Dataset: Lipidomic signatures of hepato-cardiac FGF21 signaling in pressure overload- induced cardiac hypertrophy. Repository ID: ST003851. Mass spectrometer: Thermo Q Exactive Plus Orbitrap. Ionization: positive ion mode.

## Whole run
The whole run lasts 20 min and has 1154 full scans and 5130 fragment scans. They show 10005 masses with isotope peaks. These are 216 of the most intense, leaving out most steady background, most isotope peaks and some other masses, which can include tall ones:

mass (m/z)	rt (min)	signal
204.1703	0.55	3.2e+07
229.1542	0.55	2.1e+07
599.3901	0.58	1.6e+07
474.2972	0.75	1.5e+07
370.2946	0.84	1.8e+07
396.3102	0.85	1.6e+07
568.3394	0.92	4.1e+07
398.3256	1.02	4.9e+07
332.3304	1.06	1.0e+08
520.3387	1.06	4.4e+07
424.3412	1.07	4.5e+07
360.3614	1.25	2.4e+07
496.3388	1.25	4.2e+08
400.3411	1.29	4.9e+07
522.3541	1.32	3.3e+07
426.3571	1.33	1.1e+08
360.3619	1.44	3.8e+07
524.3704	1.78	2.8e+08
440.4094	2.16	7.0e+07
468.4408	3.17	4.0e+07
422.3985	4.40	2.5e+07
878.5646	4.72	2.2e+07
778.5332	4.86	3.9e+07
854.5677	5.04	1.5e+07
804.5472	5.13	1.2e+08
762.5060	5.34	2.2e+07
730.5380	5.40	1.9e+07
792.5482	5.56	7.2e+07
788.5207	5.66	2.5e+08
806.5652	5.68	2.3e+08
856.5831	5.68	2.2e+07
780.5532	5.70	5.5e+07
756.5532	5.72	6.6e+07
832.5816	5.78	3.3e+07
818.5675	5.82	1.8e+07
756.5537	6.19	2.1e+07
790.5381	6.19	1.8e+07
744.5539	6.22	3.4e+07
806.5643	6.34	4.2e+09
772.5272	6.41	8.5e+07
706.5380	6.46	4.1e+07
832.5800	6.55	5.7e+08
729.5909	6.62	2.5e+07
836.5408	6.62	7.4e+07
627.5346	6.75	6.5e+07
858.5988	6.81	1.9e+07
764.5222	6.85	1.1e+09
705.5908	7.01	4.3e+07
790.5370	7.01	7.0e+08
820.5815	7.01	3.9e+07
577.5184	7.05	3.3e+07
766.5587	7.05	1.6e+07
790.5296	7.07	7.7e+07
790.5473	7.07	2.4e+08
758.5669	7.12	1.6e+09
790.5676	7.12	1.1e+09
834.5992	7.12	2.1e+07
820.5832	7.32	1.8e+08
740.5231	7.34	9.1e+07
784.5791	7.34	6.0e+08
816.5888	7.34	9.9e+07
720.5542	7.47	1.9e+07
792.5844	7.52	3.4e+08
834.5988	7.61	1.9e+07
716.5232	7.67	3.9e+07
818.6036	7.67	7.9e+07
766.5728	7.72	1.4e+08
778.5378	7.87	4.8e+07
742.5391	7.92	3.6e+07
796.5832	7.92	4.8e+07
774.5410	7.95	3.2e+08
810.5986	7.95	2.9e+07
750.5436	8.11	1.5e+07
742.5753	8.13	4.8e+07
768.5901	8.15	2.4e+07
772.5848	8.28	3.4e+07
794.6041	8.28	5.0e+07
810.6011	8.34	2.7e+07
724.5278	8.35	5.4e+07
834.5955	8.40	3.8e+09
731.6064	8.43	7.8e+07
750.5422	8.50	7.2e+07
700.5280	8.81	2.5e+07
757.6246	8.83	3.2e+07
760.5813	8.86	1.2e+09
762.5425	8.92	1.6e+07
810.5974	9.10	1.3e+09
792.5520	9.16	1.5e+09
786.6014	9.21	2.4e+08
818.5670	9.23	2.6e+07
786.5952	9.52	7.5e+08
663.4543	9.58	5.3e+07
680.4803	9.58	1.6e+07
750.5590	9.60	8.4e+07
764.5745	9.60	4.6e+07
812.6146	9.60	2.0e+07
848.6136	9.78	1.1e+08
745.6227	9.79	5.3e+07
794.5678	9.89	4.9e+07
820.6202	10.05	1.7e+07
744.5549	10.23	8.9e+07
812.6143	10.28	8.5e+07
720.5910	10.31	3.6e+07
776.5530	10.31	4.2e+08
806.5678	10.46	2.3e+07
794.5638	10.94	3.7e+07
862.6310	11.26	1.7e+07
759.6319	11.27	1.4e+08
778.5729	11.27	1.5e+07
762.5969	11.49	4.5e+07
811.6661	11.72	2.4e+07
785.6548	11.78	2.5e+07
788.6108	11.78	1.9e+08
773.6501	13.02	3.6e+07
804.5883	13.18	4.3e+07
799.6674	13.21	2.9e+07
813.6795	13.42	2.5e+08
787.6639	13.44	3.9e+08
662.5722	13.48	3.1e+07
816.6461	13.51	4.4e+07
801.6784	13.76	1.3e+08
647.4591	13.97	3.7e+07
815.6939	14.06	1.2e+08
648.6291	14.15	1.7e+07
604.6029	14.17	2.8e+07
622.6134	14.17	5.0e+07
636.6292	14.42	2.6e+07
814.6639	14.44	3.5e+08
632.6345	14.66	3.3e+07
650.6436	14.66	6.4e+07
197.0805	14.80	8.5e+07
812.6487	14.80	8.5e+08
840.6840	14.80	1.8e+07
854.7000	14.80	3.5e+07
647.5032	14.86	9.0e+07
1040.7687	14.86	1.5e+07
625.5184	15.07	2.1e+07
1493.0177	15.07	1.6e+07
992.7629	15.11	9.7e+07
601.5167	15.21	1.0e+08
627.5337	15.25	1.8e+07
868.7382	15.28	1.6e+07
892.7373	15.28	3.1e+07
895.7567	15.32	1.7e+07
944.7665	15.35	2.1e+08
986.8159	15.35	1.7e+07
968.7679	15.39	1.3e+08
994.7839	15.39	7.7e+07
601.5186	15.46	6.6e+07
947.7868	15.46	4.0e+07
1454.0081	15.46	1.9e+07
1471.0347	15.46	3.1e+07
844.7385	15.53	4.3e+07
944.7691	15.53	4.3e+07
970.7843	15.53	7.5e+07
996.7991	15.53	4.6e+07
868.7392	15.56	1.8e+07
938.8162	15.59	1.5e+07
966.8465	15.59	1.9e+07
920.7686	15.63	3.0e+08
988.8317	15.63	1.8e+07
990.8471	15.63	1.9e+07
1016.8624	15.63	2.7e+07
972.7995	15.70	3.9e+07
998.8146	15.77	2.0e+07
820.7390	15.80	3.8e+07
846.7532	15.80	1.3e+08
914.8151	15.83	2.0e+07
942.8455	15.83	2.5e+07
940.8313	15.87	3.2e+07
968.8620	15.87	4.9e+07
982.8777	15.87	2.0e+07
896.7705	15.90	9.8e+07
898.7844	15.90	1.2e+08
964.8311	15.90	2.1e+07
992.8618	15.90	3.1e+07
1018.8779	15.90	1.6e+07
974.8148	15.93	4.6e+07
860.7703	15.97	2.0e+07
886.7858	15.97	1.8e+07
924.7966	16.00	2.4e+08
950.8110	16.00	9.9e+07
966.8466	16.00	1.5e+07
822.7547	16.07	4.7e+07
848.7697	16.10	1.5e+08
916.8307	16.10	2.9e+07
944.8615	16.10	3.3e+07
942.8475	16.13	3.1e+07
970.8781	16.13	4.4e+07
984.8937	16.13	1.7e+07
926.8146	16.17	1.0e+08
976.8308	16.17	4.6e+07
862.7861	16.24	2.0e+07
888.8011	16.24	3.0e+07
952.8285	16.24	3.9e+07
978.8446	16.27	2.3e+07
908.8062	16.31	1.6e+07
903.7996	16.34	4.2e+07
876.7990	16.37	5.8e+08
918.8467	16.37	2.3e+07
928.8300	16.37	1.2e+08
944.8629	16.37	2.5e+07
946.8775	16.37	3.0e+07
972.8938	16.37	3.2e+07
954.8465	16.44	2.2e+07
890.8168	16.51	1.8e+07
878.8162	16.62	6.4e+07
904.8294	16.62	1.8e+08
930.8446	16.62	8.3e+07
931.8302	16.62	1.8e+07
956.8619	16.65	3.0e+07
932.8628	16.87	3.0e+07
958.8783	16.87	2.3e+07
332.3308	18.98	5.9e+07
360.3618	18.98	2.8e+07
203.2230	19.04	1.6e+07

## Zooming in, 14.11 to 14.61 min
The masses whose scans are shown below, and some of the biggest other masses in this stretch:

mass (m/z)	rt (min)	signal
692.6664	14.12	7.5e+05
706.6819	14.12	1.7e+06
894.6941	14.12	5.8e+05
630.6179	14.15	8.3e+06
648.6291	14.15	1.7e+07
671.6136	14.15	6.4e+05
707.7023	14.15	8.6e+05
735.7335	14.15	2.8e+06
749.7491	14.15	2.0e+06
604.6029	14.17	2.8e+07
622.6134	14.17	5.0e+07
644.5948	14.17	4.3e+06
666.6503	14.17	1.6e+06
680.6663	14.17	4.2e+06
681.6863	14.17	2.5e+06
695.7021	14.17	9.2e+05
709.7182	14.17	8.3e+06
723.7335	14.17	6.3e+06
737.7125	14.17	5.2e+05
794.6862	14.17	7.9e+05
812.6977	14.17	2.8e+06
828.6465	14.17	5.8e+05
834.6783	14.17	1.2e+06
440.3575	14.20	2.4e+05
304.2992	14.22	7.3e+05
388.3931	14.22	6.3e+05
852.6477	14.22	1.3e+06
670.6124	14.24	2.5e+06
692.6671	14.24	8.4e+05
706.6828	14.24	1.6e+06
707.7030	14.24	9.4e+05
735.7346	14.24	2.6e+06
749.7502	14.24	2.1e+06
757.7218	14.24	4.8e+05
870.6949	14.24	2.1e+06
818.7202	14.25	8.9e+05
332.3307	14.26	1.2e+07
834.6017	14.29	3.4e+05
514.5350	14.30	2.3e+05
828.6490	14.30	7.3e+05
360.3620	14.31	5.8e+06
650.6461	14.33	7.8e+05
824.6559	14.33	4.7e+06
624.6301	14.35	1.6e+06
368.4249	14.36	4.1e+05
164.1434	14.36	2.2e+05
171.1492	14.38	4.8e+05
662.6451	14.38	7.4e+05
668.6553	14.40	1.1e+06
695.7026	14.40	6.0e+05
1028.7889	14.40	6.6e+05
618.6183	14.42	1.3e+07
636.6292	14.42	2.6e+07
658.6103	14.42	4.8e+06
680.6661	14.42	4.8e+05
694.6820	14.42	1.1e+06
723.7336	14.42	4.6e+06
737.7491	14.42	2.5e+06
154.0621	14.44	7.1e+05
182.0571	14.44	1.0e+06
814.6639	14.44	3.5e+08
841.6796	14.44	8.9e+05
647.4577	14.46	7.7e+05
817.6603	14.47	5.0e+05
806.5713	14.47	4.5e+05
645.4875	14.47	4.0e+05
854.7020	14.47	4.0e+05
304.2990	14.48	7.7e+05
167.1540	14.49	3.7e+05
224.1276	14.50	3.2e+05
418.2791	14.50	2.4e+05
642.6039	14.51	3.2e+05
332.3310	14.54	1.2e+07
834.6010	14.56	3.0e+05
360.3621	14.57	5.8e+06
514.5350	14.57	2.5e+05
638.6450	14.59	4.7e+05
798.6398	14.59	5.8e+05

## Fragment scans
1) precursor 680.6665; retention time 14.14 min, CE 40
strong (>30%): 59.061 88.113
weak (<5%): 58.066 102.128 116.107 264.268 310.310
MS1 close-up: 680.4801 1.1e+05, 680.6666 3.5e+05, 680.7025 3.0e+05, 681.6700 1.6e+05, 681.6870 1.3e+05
Ranked ion formulas (unconfirmed): C42H86N3O3+ 0.77. Top candidate: [M+H]+ of C42H85N3O3. Under C42H86N3O3+: assigned product ions: 88.113 C5H14N+, 59.061 C2H7N2+. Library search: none. The spectrum may be mixed.

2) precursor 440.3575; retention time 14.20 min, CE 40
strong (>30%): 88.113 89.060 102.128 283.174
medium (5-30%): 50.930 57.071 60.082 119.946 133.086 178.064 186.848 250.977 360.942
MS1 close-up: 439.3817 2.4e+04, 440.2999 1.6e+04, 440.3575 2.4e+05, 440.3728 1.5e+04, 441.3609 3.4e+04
Ion formula probably C22H50NO7+. (p = 0.87). Likely class: Organooxygen compounds.
Peak formulas, by exact mass:
  133.086 = C6H13O3+
  89.060 = C4H9O2+
  57.071 = C4H9+

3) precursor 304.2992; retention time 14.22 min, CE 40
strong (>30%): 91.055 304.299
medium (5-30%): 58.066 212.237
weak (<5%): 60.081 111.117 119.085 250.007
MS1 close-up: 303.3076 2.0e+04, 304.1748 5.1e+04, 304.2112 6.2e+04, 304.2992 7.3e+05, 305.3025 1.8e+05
Benzododecinium, CCCCCCCCCCCC[N+](C)(C)Cc1ccccc1 or a close isomer (C21H38N, [M]+). (p = 0.97).
Peak formulas, by exact mass:
  304.299 = C21H38N+ precursor
  212.237 = C14H30N+
  119.085 = C9H11+
  91.055 = C7H7+
  58.066 = C3H8N+

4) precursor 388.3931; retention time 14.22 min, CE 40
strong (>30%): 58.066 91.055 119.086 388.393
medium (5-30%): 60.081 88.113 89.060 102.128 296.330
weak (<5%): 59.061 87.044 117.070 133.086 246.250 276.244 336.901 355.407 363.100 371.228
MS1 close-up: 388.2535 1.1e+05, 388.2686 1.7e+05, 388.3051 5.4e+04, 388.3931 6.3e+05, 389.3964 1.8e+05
Composition C27H50N+; not identified further. (p = 1.00).
Peak formulas, by exact mass:
  388.393 = C27H50N+ precursor
  296.330 = C20H42N+
  119.086 = C9H11+
  102.128 = C6H16N+
  91.055 = C7H7+
  88.113 = C5H14N+
  60.081 = C3H10N+
  58.066 = C3H8N+

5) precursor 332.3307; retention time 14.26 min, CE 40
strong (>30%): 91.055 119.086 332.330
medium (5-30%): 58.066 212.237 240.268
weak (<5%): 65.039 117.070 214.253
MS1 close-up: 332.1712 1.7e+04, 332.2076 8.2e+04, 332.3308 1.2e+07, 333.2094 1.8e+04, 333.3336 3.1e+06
Ion formula probably C23H42N+. (p = 0.79).
Peak formulas, by exact mass:
  332.330 = C23H42N+ precursor
  240.268 = C16H34N+
  212.237 = C14H30N+
  119.086 = C9H11+
  117.070 = C9H9+
  91.055 = C7H7+
  58.066 = C3H8N+
Ranked candidates for C23H42N [M]+:
  dodecyl-[(4-ethylphenyl)methyl]-dimethylazanium, CCCCCCCCCCCC[N+](C)(C)Cc1ccc(CC)cc1: 27%
  Benzyl-dimethyl-tetradecylammonium, CCCCCCCCCCCCCC[N+](C)(C)Cc1ccccc1: 8%
  dodecyl-dimethyl-(1-phenylpropan-2-yl)azanium, CCCCCCCCCCCC[N+](C)(C)C(C)Cc1ccccc1: 6%
  not listed: 59%

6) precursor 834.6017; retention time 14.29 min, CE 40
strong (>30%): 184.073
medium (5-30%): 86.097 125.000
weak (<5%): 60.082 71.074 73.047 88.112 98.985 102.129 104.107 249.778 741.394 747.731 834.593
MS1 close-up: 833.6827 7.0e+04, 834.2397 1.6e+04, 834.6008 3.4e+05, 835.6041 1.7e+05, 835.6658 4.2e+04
Fragments are those of a phosphatidylcholine. Mass fits PC 40:6, C48H84NO8P, as [M+H]+.
Peak formulas, by exact mass:
  184.073 = C5H15NO4P+
  125.000 = C2H6O4P+
  86.097 = C5H12N+
  60.082 = C3H10N+

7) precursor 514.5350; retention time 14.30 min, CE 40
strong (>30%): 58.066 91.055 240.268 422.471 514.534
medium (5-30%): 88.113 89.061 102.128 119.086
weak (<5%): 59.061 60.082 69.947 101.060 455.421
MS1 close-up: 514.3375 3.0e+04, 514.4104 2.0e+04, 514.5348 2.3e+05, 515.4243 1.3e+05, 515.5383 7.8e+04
Likely formula C36H68N ([M]+, ion C36H68N+). (p = 0.95). Likely class: Benzene and substituted derivatives.
Peak formulas, by exact mass:
  514.534 = C36H68N+ precursor
  422.471 = C29H60N+
  119.086 = C9H11+
  102.128 = C6H16N+
  91.055 = C7H7+
  88.113 = C5H14N+
  60.082 = C3H10N+
  58.066 = C3H8N+

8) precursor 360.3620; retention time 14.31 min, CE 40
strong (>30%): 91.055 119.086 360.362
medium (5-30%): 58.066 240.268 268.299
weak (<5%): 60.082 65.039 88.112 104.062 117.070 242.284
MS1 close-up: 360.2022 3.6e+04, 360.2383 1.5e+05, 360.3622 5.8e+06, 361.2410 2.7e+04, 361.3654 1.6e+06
Composition C25H46N+; not identified further. (p = 1.00). Likely class: Benzene and substituted derivatives.
Peak formulas, by exact mass:
  360.362 = C25H46N+ precursor
  268.299 = C18H38N+
  240.268 = C16H34N+
  119.086 = C9H11+
  117.070 = C9H9+
  91.055 = C7H7+
  58.066 = C3H8N+

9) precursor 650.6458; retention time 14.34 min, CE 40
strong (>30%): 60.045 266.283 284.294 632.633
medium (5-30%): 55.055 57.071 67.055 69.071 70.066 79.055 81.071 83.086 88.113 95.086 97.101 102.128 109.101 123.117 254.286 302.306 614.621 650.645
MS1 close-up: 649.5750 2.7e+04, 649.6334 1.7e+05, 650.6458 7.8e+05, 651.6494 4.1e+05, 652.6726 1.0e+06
Likely formula C42H83NO3 ([M+H]+, ion C42H84NO3+). (p = 0.95). Likely class: Sphingolipids.
Peak formulas, by exact mass:
  650.645 = C42H84NO3+ precursor
  632.633 = C42H82NO2+
  302.306 = C18H40NO2+
  284.294 = C18H38NO+
  254.286 = C17H36N+
  123.117 = C9H15+
  109.101 = C8H13+
  102.128 = C6H16N+
  97.101 = C7H13+
  95.086 = C7H11+
  88.113 = C5H14N+
  83.086 = C6H11+
  81.071 = C6H9+
  79.055 = C6H7+
  70.066 = C4H8N+
  69.071 = C5H9+
  67.055 = C5H7+
  60.045 = C2H6NO+
  57.071 = C4H9+
  55.055 = C4H7+

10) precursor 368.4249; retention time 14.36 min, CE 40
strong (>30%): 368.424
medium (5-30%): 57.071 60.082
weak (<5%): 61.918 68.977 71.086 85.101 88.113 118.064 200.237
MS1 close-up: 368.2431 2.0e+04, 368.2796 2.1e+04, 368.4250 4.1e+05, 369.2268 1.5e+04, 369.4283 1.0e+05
Composition C25H54N+; not identified further. (p = 0.96). Likely class: Organonitrogen compounds.
Peak formulas, by exact mass:
  368.424 = C25H54N+ precursor
  88.113 = C5H14N+
  85.101 = C6H13+
  71.086 = C5H11+
  60.082 = C3H10N+
  57.071 = C4H9+

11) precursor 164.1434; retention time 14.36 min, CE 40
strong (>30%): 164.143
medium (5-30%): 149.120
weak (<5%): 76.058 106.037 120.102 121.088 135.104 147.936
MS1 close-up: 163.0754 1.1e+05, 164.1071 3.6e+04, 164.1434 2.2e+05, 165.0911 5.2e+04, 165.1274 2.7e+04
Composition C11H18N+; not identified further. (p = 0.97).
Peak formulas, by exact mass:
  164.143 = C11H18N+ precursor
  149.120 = C10H15N+•
  135.104 = C9H13N+•
  121.088 = C8H11N+•

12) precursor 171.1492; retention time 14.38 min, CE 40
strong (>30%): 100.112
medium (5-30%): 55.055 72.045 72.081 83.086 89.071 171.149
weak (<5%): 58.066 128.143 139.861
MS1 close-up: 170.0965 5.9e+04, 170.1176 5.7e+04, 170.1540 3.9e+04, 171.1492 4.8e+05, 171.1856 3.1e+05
Likely formula C9H18N2O ([M+H]+, ion C9H19N2O+). (p = 0.89).
Peak formulas, by exact mass:
  171.149 = C9H19N2O+ precursor
  128.143 = C8H18N+
  100.112 = C6H14N+
  89.071 = C3H9N2O+
  83.086 = C6H11+
  72.081 = C4H10N+
  72.045 = C3H6NO+
  55.055 = C4H7+

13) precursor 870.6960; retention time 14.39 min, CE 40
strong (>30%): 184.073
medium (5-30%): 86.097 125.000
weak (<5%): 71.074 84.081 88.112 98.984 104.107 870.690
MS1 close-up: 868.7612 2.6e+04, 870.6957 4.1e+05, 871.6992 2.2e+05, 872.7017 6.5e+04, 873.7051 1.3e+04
PC 42:2, C50H96NO8P, [M+H]+; phosphatidylcholine by its class-specific fragments.
Peak formulas, by exact mass:
  870.690 = C50H97NO8P+ precursor
  184.073 = C5H15NO4P+
  125.000 = C2H6O4P+
  86.097 = C5H12N+

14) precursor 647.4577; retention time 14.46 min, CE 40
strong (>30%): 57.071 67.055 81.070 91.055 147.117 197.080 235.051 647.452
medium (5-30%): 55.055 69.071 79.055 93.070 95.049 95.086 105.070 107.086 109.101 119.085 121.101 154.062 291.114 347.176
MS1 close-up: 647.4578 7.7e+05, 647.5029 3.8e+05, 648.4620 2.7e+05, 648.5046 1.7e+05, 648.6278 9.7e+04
Fragments with one fitting formula: 147.117 C11H15+, 121.101 C9H13+, 119.085 C9H11+, 109.101 C8H13+, 107.086 C8H11+, 105.070 C8H9+, 95.086 C7H11+, 93.070 C7H9+, 91.055 C7H7+, 81.070 C6H9+, 79.055 C6H7+, 69.071 C5H9+, 67.055 C5H7+, 57.071 C4H9+, 55.055 C4H7+. Commonly read as 91.055 (benzyl or tropylium), though other structures fit. Formula: undetermined. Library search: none.

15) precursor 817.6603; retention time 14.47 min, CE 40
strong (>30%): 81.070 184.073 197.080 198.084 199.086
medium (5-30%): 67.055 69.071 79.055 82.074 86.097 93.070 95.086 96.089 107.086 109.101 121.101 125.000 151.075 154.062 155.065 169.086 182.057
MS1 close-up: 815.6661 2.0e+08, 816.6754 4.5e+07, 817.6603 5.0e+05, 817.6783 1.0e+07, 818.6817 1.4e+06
Fragments with one fitting formula: 121.101 C9H13+, 109.101 C8H13+, 107.086 C8H11+, 95.086 C7H11+, 93.070 C7H9+, 86.097 C5H12N+, 81.070 C6H9+, 79.055 C6H7+, 69.071 C5H9+, 67.055 C5H7+. Formula: undetermined. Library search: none. The spectrum may be mixed.

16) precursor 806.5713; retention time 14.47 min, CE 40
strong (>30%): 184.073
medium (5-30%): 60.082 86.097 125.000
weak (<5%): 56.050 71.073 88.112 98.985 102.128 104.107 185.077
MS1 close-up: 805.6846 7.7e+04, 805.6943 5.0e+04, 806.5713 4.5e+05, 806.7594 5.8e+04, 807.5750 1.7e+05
[M+H]+ of PC 38:6, C46H80NO8P (rule-based lipid annotation). Only the total of carbons and double bonds is known.
Peak formulas, by exact mass:
  184.073 = C5H15NO4P+
  125.000 = C2H6O4P+
  86.097 = C5H12N+
  60.082 = C3H10N+

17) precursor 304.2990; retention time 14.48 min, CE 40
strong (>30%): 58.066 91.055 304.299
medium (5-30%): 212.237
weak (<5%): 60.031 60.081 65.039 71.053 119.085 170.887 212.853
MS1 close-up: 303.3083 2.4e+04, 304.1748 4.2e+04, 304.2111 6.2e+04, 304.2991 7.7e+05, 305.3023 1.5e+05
Benzododecinium, CCCCCCCCCCCC[N+](C)(C)Cc1ccccc1 or a close isomer (C21H38N, [M]+). (p = 0.97). Likely class: Benzene and substituted derivatives.
Peak formulas, by exact mass:
  304.299 = C21H38N+ precursor
  212.237 = C14H30N+
  119.085 = C9H11+
  91.055 = C7H7+
  58.066 = C3H8N+

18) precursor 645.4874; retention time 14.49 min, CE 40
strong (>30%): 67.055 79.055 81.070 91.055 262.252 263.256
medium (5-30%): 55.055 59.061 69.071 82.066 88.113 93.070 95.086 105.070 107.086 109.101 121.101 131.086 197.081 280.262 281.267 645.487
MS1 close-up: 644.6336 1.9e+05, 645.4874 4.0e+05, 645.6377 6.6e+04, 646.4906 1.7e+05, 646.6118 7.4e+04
Fragments with one fitting formula: 131.086 C10H11+, 121.101 C9H13+, 109.101 C8H13+, 107.086 C8H11+, 105.070 C8H9+, 95.086 C7H11+, 93.070 C7H9+, 91.055 C7H7+, 88.113 C5H14N+, 82.066 C5H8N+, 81.070 C6H9+, 79.055 C6H7+, 69.071 C5H9+, 67.055 C5H7+, 59.061 C2H7N2+, 55.055 C4H7+. Commonly read as 91.055 (benzyl or tropylium), though other structures fit. Formula: undetermined. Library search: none.

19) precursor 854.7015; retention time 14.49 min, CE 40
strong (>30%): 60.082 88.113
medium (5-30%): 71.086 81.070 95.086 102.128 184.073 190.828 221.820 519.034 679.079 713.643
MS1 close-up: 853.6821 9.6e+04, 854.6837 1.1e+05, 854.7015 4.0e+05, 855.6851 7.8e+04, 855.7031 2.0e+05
Fragments with one fitting formula: 102.128 C6H16N+, 95.086 C7H11+, 88.113 C5H14N+, 81.070 C6H9+, 71.086 C5H11+, 60.082 C3H10N+. Formula: undetermined. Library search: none.

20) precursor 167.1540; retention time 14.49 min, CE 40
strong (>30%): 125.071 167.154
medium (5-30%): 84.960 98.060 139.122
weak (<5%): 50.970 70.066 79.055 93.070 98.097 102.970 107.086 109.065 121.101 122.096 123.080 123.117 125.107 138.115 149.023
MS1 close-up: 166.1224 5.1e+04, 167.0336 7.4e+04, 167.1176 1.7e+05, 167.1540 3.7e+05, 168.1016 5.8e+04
Ion formula probably C10H19N2+.

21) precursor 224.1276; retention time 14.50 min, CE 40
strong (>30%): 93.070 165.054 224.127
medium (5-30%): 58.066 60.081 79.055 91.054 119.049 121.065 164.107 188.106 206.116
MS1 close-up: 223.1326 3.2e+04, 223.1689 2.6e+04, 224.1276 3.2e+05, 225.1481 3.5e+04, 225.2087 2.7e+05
Composition C12H18NO3+; not identified further. (p = 1.00).
Peak formulas, by exact mass:
  224.127 = C12H18NO3+ precursor
  165.054 = C9H9O3+
  164.107 = C10H14NO+
  121.065 = C8H9O+
  119.049 = C8H7O+
  93.070 = C7H9+
  91.054 = C7H7+
  79.055 = C6H7+
  60.081 = C3H10N+
  58.066 = C3H8N+

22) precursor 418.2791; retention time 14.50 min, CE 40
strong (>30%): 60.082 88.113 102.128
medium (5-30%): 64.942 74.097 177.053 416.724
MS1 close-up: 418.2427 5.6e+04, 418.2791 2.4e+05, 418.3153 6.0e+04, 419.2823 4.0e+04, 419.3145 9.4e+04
Ion formula probably C21H40NO7+. (p = 0.52).
Peak formulas, by exact mass:
  102.128 = C6H16N+
  88.113 = C5H14N+
  74.097 = C4H12N+
  60.082 = C3H10N+

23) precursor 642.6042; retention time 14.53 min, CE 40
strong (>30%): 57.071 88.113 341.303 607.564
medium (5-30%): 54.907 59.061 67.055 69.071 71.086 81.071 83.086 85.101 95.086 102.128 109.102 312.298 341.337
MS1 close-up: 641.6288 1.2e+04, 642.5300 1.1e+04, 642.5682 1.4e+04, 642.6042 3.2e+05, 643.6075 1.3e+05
Composition C39H80NO5+; not identified further. (p = 1.00).
Peak formulas, by exact mass:
  109.102 = C8H13+
  95.086 = C7H11+
  85.101 = C6H13+
  83.086 = C6H11+
  81.071 = C6H9+
  71.086 = C5H11+
  69.071 = C5H9+
  67.055 = C5H7+
  57.071 = C4H9+

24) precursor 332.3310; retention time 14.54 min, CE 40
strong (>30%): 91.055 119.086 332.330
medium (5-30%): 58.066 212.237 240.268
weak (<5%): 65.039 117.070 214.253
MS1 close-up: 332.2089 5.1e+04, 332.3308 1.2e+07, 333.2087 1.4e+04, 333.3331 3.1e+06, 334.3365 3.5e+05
Ion formula probably C23H42N+. (p = 0.79).
Peak formulas, by exact mass:
  332.330 = C23H42N+ precursor
  240.268 = C16H34N+
  212.237 = C14H30N+
  119.086 = C9H11+
  117.070 = C9H9+
  91.055 = C7H7+
  58.066 = C3H8N+
Ranked candidates for C23H42N [M]+:
  dodecyl-[(4-ethylphenyl)methyl]-dimethylazanium, CCCCCCCCCCCC[N+](C)(C)Cc1ccc(CC)cc1: 27%
  Benzyl-dimethyl-tetradecylammonium, CCCCCCCCCCCCCC[N+](C)(C)Cc1ccccc1: 8%
  dodecyl-dimethyl-(1-phenylpropan-2-yl)azanium, CCCCCCCCCCCC[N+](C)(C)C(C)Cc1ccccc1: 6%
  not listed: 59%

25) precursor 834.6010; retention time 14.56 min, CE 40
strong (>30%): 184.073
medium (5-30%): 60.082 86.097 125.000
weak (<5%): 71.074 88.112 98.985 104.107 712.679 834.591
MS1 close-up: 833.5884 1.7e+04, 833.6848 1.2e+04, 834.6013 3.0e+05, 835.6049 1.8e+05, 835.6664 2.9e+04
Fragments are those of a phosphatidylcholine. Mass fits PC 40:6, C48H84NO8P, as [M+H]+.
Peak formulas, by exact mass:
  184.073 = C5H15NO4P+
  125.000 = C2H6O4P+
  86.097 = C5H12N+
  60.082 = C3H10N+

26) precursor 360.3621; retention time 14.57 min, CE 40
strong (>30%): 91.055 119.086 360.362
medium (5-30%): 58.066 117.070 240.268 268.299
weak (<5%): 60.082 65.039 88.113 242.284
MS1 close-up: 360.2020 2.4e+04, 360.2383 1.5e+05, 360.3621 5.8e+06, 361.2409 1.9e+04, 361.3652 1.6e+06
Likely formula C25H46N ([M]+, ion C25H46N+). (p = 0.97). Likely class: Benzene and substituted derivatives.
Peak formulas, by exact mass:
  360.362 = C25H46N+ precursor
  268.299 = C18H38N+
  240.268 = C16H34N+
  119.086 = C9H11+
  117.070 = C9H9+
  91.055 = C7H7+
  58.066 = C3H8N+
Ranked candidates for C25H46N [M]+:
  (4-ethylphenyl)methyl-dimethyl-tetradecylazanium, CCCCCCCCCCCCCC[N+](C)(C)Cc1ccc(CC)cc1: 49%
  Cetalkonium, CCCCCCCCCCCCCCCC[N+](C)(C)Cc1ccccc1: 13%
  not listed: 38%

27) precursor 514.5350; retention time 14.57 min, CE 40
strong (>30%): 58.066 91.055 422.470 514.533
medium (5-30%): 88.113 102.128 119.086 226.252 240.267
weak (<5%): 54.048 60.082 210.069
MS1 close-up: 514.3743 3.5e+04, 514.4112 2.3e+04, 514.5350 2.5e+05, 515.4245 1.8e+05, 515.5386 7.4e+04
Fragments with one fitting formula: 119.086 C9H11+, 102.128 C6H16N+, 91.055 C7H7+, 88.113 C5H14N+, 60.082 C3H10N+, 58.066 C3H8N+. Commonly read as 91.055 (benzyl or tropylium), though other structures fit. Formula: undetermined. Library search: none.

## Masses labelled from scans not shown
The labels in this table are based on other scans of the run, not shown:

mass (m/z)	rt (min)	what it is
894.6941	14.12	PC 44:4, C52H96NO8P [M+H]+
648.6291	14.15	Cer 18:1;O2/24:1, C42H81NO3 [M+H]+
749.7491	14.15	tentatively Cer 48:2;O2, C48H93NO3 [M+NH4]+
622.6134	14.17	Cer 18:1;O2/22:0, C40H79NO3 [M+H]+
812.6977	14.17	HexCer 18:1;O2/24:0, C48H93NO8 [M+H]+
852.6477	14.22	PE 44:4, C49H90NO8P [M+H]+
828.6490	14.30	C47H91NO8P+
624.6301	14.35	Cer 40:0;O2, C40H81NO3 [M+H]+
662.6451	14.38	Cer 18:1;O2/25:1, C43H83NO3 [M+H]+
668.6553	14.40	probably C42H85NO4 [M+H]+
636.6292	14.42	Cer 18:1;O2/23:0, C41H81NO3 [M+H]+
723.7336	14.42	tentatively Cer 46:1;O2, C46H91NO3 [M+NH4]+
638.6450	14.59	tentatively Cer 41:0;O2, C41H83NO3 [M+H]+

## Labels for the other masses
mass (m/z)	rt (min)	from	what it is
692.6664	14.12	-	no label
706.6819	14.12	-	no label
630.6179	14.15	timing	probably [M+H-H2O]+ of the molecule that gives 648.6291 (Cer 18:1;O2/24:1)
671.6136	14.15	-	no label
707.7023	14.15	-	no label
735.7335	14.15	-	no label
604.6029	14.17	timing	probably [M+H-H2O]+ of the molecule that gives 622.6134 (Cer 18:1;O2/22:0)
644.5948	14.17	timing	probably [M+Na]+ of the molecule that gives 622.6134 (Cer 18:1;O2/22:0)
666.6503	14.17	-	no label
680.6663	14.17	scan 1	no label
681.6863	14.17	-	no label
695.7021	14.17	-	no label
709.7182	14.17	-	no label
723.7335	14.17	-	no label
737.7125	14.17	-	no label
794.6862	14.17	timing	probably [M+H-H2O]+ of the molecule that gives 812.6977 (HexCer 18:1;O2/24:0)
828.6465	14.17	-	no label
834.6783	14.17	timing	probably [M+Na]+ of the molecule that gives 812.6977 (HexCer 18:1;O2/24:0)
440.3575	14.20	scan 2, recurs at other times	tentatively C22H50NO7+ (perhaps background, or a peak's tail)
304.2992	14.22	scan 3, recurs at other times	Benzododecinium or an isomer, C21H38N [M]+, usually a lab contaminant (perhaps background, or a peak's tail)
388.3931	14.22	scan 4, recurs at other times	C27H50N+ (perhaps background, or a peak's tail)
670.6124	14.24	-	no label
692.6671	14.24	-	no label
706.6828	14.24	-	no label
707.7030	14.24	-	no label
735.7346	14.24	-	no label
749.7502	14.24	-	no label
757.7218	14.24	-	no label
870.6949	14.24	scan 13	PC 42:2, C50H96NO8P [M+H]+
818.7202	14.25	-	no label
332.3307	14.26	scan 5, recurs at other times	tentatively C23H42N+ (perhaps background, or a peak's tail)
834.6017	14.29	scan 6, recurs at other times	PC 40:6, C48H84NO8P [M+H]+ (perhaps background, or a peak's tail)
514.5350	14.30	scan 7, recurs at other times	probably C36H68N [M]+ (perhaps background, or a peak's tail)
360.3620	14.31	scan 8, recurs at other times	C25H46N+ (perhaps background, or a peak's tail)
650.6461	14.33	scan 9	probably C42H83NO3 [M+H]+
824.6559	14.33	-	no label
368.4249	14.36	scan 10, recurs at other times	C25H54N+ (perhaps background, or a peak's tail)
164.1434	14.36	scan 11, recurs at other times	C11H18N+ (perhaps background, or a peak's tail)
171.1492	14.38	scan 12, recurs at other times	probably C9H18N2O [M+H]+ (perhaps background, or a peak's tail)
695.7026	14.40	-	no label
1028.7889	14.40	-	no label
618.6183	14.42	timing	probably [M+H-H2O]+ of the molecule that gives 636.6292 (Cer 18:1;O2/23:0)
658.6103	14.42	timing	probably [M+Na]+ of the molecule that gives 636.6292 (Cer 18:1;O2/23:0)
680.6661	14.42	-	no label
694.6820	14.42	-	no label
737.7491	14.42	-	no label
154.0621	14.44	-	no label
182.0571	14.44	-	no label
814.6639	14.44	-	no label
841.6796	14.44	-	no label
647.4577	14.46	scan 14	no label
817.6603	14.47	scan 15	no label
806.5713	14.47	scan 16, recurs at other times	PC 38:6, C46H80NO8P [M+H]+ (perhaps background, or a peak's tail)
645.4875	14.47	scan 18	no label
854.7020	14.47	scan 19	no label
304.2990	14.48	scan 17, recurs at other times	Benzododecinium or an isomer, C21H38N [M]+, usually a lab contaminant (perhaps background, or a peak's tail)
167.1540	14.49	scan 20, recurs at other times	tentatively C10H19N2+ (perhaps background, or a peak's tail)
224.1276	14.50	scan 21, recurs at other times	C12H18NO3+ (perhaps background, or a peak's tail)
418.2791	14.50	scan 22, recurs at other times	tentatively C21H40NO7+ (perhaps background, or a peak's tail)
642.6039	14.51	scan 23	C39H80NO5+
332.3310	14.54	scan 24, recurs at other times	tentatively C23H42N+ (perhaps background, or a peak's tail)
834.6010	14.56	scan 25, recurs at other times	PC 40:6, C48H84NO8P [M+H]+ (perhaps background, or a peak's tail)
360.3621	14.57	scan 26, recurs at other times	probably C25H46N [M]+ (perhaps background, or a peak's tail)
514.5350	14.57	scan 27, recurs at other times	no label (perhaps background, or a peak's tail)
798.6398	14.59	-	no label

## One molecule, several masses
- At 14.15 min, 2 masses probably come from one molecule, Cer 18:1;O2/24:1 (C42H81NO3): 648.6291 [M+H]+ and 630.6179 [M+H-H2O]+.
- At 14.17 min, 3 masses probably come from one molecule, Cer 18:1;O2/22:0 (C40H79NO3): 622.6134 [M+H]+, 644.5948 [M+Na]+ and 604.6029 [M+H-H2O]+.
- At 14.17 min, 3 masses probably come from one molecule, HexCer 18:1;O2/24:0 (C48H93NO8): 812.6977 [M+H]+, 834.6783 [M+Na]+ and 794.6862 [M+H-H2O]+.
- At 14.42 min, 3 masses probably come from one molecule, Cer 18:1;O2/23:0 (C41H81NO3): 636.6292 [M+H]+, 658.6103 [M+Na]+ and 618.6183 [M+H-H2O]+.